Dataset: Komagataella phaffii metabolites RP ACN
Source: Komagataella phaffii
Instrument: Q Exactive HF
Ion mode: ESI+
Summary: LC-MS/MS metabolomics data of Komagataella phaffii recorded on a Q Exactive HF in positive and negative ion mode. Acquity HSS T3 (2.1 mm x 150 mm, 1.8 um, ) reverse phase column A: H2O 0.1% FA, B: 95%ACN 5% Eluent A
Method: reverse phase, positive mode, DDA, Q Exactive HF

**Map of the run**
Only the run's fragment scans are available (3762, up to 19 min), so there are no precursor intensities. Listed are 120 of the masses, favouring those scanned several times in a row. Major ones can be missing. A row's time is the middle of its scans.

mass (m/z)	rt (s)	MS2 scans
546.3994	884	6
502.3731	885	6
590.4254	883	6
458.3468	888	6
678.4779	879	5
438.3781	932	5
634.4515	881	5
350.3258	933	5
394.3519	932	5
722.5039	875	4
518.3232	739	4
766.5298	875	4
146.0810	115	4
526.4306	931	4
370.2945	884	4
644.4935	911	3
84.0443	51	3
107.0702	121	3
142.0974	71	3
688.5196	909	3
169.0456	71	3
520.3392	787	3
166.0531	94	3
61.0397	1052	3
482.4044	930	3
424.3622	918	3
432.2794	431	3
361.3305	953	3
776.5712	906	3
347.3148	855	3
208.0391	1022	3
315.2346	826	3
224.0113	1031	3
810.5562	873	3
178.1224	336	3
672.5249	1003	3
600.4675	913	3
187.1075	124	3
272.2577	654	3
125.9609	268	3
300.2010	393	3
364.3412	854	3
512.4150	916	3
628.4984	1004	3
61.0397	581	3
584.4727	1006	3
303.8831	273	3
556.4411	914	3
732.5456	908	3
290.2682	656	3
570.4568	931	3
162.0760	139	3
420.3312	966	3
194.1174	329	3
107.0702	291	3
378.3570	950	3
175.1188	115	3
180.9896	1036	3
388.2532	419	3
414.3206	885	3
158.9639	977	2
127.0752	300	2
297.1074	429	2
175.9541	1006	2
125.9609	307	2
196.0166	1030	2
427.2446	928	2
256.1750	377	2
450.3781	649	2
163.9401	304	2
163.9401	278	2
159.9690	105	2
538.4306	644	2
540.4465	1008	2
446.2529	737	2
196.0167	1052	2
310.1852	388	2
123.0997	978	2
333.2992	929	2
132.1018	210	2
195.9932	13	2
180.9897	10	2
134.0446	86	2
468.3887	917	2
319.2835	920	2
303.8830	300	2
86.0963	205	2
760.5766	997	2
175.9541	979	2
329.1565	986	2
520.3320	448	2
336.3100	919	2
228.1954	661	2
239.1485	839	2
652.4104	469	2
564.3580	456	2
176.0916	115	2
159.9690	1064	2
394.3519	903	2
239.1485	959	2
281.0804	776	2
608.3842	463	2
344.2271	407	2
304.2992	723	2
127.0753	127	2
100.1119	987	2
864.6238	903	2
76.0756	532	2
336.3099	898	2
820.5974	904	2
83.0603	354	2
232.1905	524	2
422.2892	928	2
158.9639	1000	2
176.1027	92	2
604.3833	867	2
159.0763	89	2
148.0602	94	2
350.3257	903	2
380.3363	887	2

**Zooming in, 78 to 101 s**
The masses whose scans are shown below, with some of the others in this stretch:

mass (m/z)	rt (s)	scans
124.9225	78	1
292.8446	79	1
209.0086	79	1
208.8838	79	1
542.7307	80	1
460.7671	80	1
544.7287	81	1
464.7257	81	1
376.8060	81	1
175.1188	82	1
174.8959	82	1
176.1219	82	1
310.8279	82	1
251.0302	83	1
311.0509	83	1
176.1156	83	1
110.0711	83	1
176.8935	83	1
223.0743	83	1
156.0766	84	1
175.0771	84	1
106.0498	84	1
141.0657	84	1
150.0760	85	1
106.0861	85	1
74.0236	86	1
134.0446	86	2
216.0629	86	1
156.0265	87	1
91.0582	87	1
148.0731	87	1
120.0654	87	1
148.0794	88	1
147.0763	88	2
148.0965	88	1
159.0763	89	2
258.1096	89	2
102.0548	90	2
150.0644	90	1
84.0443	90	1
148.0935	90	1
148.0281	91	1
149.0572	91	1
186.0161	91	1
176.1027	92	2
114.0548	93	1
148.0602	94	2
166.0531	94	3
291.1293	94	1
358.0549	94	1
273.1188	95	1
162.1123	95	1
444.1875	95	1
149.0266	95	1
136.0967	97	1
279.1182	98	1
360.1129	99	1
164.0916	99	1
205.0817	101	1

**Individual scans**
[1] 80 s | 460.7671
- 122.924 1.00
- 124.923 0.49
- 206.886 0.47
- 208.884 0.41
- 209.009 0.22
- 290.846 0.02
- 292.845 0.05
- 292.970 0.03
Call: Reads as inorganic or metal-containing ion. (p = 0.80)

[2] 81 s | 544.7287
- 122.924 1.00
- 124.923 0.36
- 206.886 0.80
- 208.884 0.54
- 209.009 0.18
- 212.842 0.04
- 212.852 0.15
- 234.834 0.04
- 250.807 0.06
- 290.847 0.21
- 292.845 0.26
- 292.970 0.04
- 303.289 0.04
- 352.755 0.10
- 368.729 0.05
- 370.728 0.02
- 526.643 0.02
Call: Reads as inorganic or metal-containing ion. (p = 0.80)

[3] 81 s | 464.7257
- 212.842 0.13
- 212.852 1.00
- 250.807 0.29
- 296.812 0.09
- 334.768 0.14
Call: Reads as inorganic or metal-containing ion. (p = 0.80)

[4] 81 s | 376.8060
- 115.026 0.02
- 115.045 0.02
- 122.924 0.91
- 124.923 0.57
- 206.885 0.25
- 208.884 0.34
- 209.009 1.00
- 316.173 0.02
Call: Reads as inorganic or metal-containing ion. (p = 0.80)

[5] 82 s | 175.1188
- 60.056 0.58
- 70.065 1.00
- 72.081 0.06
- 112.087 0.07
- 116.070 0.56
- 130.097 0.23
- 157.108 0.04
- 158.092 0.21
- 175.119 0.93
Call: Level 2: Arginine | C6H14N4O2 | [M+H]+ | NC(CCCNC(=N)N)C(=O)O Isomers are not excluded. (Carboxylic acids and derivatives).
Peak formulas, by exact mass: m/z 70.065 C4H8N+; m/z 72.081 C4H10N+; m/z 112.087 C5H10N3+ (CH5NO2 lost); m/z 116.070 C5H10NO2+ from *CCCC(N)C(=O)O; m/z 130.097 C5H12N3O+ (CH3NO lost); m/z 157.108 C6H13N4O+ (H2O lost); m/z 158.092 C6H12N3O2+ (NH3 lost); m/z 175.119 C6H15N4O2+ (precursor)

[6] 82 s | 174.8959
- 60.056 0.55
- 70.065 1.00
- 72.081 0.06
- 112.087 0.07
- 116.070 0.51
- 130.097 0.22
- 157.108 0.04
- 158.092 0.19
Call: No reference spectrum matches. No formula scored well.

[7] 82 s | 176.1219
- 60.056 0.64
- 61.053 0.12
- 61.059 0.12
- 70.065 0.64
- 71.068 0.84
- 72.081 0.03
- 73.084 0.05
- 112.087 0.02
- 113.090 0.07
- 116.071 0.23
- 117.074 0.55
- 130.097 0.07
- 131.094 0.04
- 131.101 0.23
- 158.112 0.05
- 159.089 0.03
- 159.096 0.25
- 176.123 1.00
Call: Ion formula C6H15N4O2+; adduct and structure open. The selected precursor is its M+1 isotope peak.

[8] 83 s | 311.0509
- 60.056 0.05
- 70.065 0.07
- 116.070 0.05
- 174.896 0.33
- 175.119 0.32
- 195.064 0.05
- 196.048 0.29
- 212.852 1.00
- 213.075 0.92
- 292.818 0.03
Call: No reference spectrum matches. No formula scored well. Neutral losses: H3PO4 to 213.075. Fragments with one fitting formula: 70.065 C4H8N+.

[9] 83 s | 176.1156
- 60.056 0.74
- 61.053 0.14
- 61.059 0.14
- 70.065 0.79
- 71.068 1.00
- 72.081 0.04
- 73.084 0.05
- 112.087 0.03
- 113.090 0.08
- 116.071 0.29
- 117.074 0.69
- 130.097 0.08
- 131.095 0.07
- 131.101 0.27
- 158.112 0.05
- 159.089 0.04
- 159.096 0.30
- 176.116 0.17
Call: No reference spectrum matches. No formula scored well. Fragments with one fitting formula: 130.097 C5H12N3O+, 116.071 C5H10NO2+, 70.065 C4H8N+.

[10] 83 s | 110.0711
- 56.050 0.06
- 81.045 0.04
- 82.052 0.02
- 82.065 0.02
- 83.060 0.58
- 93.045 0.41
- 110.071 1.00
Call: Ion formula C5H8N3+; adduct and structure open. May be an in-source fragment. (p = 1.00).
Peak formulas, by exact mass: m/z 56.050 C3H6N+ (C2H2N2 lost); m/z 81.045 C4H5N2+ (CH3N lost); m/z 83.060 C4H7N2+ (HCN lost); m/z 93.045 C5H5N2+ (NH3 lost); m/z 110.071 C5H8N3+ (precursor)

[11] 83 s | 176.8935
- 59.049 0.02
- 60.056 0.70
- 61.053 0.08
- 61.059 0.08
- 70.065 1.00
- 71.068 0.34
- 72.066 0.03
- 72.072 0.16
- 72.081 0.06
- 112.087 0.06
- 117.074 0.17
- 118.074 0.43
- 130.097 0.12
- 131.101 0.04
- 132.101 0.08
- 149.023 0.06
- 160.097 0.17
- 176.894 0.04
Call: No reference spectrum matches. No formula scored well.

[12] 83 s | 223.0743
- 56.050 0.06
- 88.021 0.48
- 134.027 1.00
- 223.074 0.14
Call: [M+H]+ of C7H14N2O4S, probably Cystathionine, NC(CCSCC(N)C(=O)O)C(=O)O. (p = 0.90).
Possible structures for C7H14N2O4S [M+H]+ (probability): 90% Cystathionine, NC(CCSCC(N)C(=O)O)C(=O)O; 10% something else
Peak formulas, by exact mass: m/z 56.050 C3H6N+; m/z 88.021 C3H6NS+; m/z 134.027 C4H8NO2S+ (C3H7NO2 lost); m/z 223.074 C7H15N2O4S+ (precursor)

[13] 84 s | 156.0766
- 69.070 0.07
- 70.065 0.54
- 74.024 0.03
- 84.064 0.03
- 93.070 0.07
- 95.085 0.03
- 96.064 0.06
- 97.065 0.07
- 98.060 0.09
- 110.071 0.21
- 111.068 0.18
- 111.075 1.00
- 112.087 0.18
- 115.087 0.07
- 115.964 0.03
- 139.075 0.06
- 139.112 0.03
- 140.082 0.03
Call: Ion formula C6H10N3O2+; adduct and structure open.

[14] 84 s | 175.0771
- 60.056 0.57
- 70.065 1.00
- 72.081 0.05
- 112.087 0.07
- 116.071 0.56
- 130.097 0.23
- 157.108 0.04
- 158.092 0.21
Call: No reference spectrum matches. No formula scored well. Fragments with one fitting formula: 130.097 C5H12N3O+, 112.087 C5H10N3+.

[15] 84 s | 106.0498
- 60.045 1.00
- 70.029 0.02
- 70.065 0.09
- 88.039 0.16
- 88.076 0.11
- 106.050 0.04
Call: [M+H]+ of C3H7NO3, probably SERINE, NC(CO)C(=O)O. (p = 0.81). Class: Carboxylic acids and derivatives.
Possible structures for C3H7NO3 [M+H]+ (probability): 81% SERINE, NC(CO)C(=O)O; 19% something else
Peak formulas, by exact mass: m/z 60.045 C2H6NO+ (CH2O2 lost); m/z 88.039 C3H6NO2+ (H2O lost); m/z 106.050 C3H8NO3+ (precursor)

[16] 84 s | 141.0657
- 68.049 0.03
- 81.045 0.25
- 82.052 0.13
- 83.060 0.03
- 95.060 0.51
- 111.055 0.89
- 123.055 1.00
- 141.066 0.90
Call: Ion formula C6H9N2O2+; adduct and structure open. (p = 1.00).
Peak formulas, by exact mass: m/z 81.045 C4H5N2+ (C2H4O2 lost); m/z 95.060 C5H7N2+ (CH2O2 lost); m/z 111.055 C5H7N2O+ (CH2O lost); m/z 123.055 C6H7N2O+ (H2O lost); m/z 141.066 C6H9N2O2+ (precursor)

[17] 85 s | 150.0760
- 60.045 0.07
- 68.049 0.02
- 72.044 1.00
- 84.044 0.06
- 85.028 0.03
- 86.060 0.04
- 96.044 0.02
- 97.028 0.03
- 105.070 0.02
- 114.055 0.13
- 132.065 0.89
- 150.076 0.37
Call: Likely formula C5H11NO4 ([M+H]+, ion C5H12NO4+). (p = 0.96). Class: Organooxygen compounds.
Possible structures for C5H11NO4 [M+H]+ (probability): 16% 3-amino-5-(hydroxymethyl)oxolane-2,4-diol, NC1C(O)OC(CO)C1O; 10% 4-amino-4-deoxy-arabinopyranose, NC1COC(O)C(O)C1O; 10% 3-amino-2,4,5-trihydroxypentanal, NC(C(O)C=O)C(O)CO; 6% 2-amino-3,4,5-trihydroxypentanal, NC(C=O)C(O)C(O)CO; 4% 5-iminopentane-1,2,3,4-tetrol, N=CC(O)C(O)C(O)CO; 54% something else
Peak formulas, by exact mass: m/z 60.045 C2H6NO+ (C3H6O3 lost); m/z 72.044 C3H6NO+ (C2H6O3 lost); m/z 84.044 C4H6NO+; m/z 114.055 C5H8NO2+ (2 H2O lost); m/z 132.065 C5H10NO3+ (H2O lost); m/z 150.076 C5H12NO4+ (precursor)

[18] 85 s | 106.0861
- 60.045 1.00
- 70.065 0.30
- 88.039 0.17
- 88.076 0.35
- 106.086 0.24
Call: Likely formula C4H11NO2 ([M+H]+, ion C4H12NO2+). (p = 1.00).
Possible structures for C4H11NO2 [M+H]+ (probability): 13% Diethanolamine, OCCNCCO; 87% something else
Peak formulas, by exact mass: m/z 60.045 C2H6NO+ (C2H6O lost); m/z 70.065 C4H8N+ (2 H2O lost); m/z 88.076 C4H10NO+ (H2O lost); m/z 106.086 C4H12NO2+ (precursor)

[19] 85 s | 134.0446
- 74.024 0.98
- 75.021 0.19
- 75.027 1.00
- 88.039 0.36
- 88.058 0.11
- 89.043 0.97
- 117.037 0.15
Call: Ion formula C4H8NO4+; adduct and structure open. Some main peaks are unassigned, so the spectrum may be mixed.

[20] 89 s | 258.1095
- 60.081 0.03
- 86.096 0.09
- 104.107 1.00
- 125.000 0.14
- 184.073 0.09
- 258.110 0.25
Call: Glycero-3-phosphocholine, C8H21NO6P, [M]+, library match (level 2). SMILES C[N+](C)(C)CCOP(=O)(O)OCC(O)CO Stereochemistry is not determined.
Peak formulas, by exact mass: m/z 60.081 C3H10N+; m/z 86.096 C5H12N+; m/z 104.107 C5H14NO+; m/z 125.000 C2H6O4P+; m/z 184.073 C5H15NO4P+ (C3H6O2 lost); m/z 258.110 C8H21NO6P+ (precursor)

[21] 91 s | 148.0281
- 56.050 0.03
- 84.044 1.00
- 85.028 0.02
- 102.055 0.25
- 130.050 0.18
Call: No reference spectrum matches. No formula scored well. Fragments with one fitting formula: 102.055 C4H8NO2+, 84.044 C4H6NO+.

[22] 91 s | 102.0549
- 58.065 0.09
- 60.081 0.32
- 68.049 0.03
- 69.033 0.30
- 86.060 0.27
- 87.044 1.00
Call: Tentative composition C4H8NO2+. May be an in-source fragment.

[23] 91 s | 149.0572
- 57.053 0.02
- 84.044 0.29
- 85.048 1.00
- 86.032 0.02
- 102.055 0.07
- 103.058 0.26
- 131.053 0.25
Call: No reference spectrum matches. No formula scored well. Fragments with one fitting formula: 102.055 C4H8NO2+, 84.044 C4H6NO+.

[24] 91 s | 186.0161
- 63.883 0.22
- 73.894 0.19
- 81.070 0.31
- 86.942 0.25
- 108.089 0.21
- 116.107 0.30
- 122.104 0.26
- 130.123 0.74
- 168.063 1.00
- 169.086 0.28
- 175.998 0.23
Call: Ion formula C5H9KNO4+; adduct and structure open. This ion alone may not settle the call.

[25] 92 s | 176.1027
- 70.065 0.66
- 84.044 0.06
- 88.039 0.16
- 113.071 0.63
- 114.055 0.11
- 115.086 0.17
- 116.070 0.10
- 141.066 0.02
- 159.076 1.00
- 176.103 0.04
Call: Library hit: Citrulline; C6H13N3O3; [M+H]+; NC(=O)NCCCC(N)C(=O)O.
Peak formulas, by exact mass: m/z 70.065 C4H8N+; m/z 113.071 C5H9N2O+ (CH5NO2 lost); m/z 114.055 C5H8NO2+ (CH6N2O lost); m/z 115.086 C5H11N2O+ (CH3NO2 lost); m/z 116.070 C5H10NO2+ from *CCCC(N)C(=O)O; m/z 141.066 C6H9N2O2+ (H2O + NH3 lost); m/z 159.076 C6H11N2O3+ (NH3 lost); m/z 176.103 C6H14N3O3+ (precursor)

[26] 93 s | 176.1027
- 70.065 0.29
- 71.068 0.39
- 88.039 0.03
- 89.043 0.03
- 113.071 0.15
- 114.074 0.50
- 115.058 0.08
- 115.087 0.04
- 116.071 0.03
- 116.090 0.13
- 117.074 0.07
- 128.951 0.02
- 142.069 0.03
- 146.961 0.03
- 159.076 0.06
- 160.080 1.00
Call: Likely formula C6H13N3O3 ([M+H]+, ion C6H14N3O3+). Some main peaks are unassigned, so the spectrum may be mixed.

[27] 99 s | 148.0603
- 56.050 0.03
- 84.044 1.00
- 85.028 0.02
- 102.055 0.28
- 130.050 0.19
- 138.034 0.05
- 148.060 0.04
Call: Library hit: glutamic acid; C5H9NO4; [M+H]+; C(N)(CCC(=O)O)C(=O)O. Class: Carboxylic acids and derivatives.
Peak formulas, by exact mass: m/z 56.050 C3H6N+ (C2H4O4 lost); m/z 84.044 C4H6NO+ (CH2O2 + H2O lost); m/z 85.028 C4H5O2+ (CH5NO2 lost); m/z 102.055 C4H8NO2+ (CH2O2 lost); m/z 130.050 C5H8NO3+ (H2O lost); m/z 148.060 C5H10NO4+ (precursor)

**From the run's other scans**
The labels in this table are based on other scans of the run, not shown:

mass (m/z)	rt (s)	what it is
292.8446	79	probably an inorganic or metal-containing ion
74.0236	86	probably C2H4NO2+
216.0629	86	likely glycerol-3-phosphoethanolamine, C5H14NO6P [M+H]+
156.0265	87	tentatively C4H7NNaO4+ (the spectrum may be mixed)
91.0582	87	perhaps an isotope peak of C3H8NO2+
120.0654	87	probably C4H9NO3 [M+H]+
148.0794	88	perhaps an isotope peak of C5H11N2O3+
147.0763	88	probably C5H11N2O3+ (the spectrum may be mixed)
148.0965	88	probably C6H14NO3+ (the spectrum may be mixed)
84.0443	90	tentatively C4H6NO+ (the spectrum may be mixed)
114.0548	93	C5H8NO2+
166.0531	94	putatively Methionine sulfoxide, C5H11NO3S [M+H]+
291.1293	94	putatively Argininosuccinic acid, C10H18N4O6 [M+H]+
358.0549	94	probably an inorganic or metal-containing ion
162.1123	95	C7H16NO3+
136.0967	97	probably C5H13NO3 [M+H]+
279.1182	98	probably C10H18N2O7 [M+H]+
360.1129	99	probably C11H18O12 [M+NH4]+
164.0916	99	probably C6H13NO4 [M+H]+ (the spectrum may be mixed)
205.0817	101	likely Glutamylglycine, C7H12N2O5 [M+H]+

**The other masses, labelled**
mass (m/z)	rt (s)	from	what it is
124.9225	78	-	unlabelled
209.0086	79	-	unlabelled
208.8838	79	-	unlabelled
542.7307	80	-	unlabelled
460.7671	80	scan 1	probably an inorganic or metal-containing ion
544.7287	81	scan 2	probably an inorganic or metal-containing ion
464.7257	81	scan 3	probably an inorganic or metal-containing ion
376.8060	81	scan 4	probably an inorganic or metal-containing ion
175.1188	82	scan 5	putatively Arginine, C6H14N4O2 [M+H]+
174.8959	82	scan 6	unlabelled
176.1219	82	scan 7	perhaps an isotope peak of C6H15N4O2+
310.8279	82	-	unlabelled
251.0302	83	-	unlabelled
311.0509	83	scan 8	unlabelled
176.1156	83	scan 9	unlabelled
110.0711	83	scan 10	C5H8N3+
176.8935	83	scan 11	unlabelled
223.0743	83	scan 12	likely Cystathionine, C7H14N2O4S [M+H]+
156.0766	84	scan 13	probably C6H10N3O2+
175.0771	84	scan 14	unlabelled
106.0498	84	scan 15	likely SERINE, C3H7NO3 [M+H]+
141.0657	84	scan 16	C6H9N2O2+
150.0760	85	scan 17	probably C5H11NO4 [M+H]+
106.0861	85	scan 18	probably C4H11NO2 [M+H]+
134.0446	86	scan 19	probably C4H8NO4+ (the spectrum may be mixed)
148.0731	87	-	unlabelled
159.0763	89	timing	probably [M+H-NH3]+ of the molecule that gives 176.1027 (putatively Citrulline)
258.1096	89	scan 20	putatively Glycero-3-phosphocholine, C8H21NO6P [M]+
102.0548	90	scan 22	tentatively C4H8NO2+
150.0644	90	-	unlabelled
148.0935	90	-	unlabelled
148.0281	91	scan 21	unlabelled
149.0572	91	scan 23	unlabelled
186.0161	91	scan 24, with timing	probably [M+K]+ of the molecule that gives 148.0602 (putatively glutamic acid)
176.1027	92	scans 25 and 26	putatively Citrulline, C6H13N3O3 [M+H]+
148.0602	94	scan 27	putatively glutamic acid, C5H9NO4 [M+H]+
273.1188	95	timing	probably [M+H-H2O]+ of the molecule that gives 291.1293 (putatively Argininosuccinic acid)
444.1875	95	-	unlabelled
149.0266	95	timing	probably [M+H-NH3]+ of the molecule that gives 166.0531 (putatively Methionine sulfoxide)

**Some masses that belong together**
- At 92 s, 2 masses probably come from one molecule, putatively Citrulline (C6H13N3O3): 176.1027 [M+H]+ and 159.0763 [M+H-NH3]+.
- At 94 s, 2 masses probably come from one molecule, putatively glutamic acid (C5H9NO4): 148.0602 [M+H]+ and 186.0161 [M+K]+.
- At 94 s, 2 masses probably come from one molecule, putatively Methionine sulfoxide (C5H11NO3S): 166.0531 [M+H]+ and 149.0266 [M+H-NH3]+.
- At 94 s, 2 masses probably come from one molecule, putatively Argininosuccinic acid (C10H18N4O6): 291.1293 [M+H]+ and 273.1188 [M+H-H2O]+.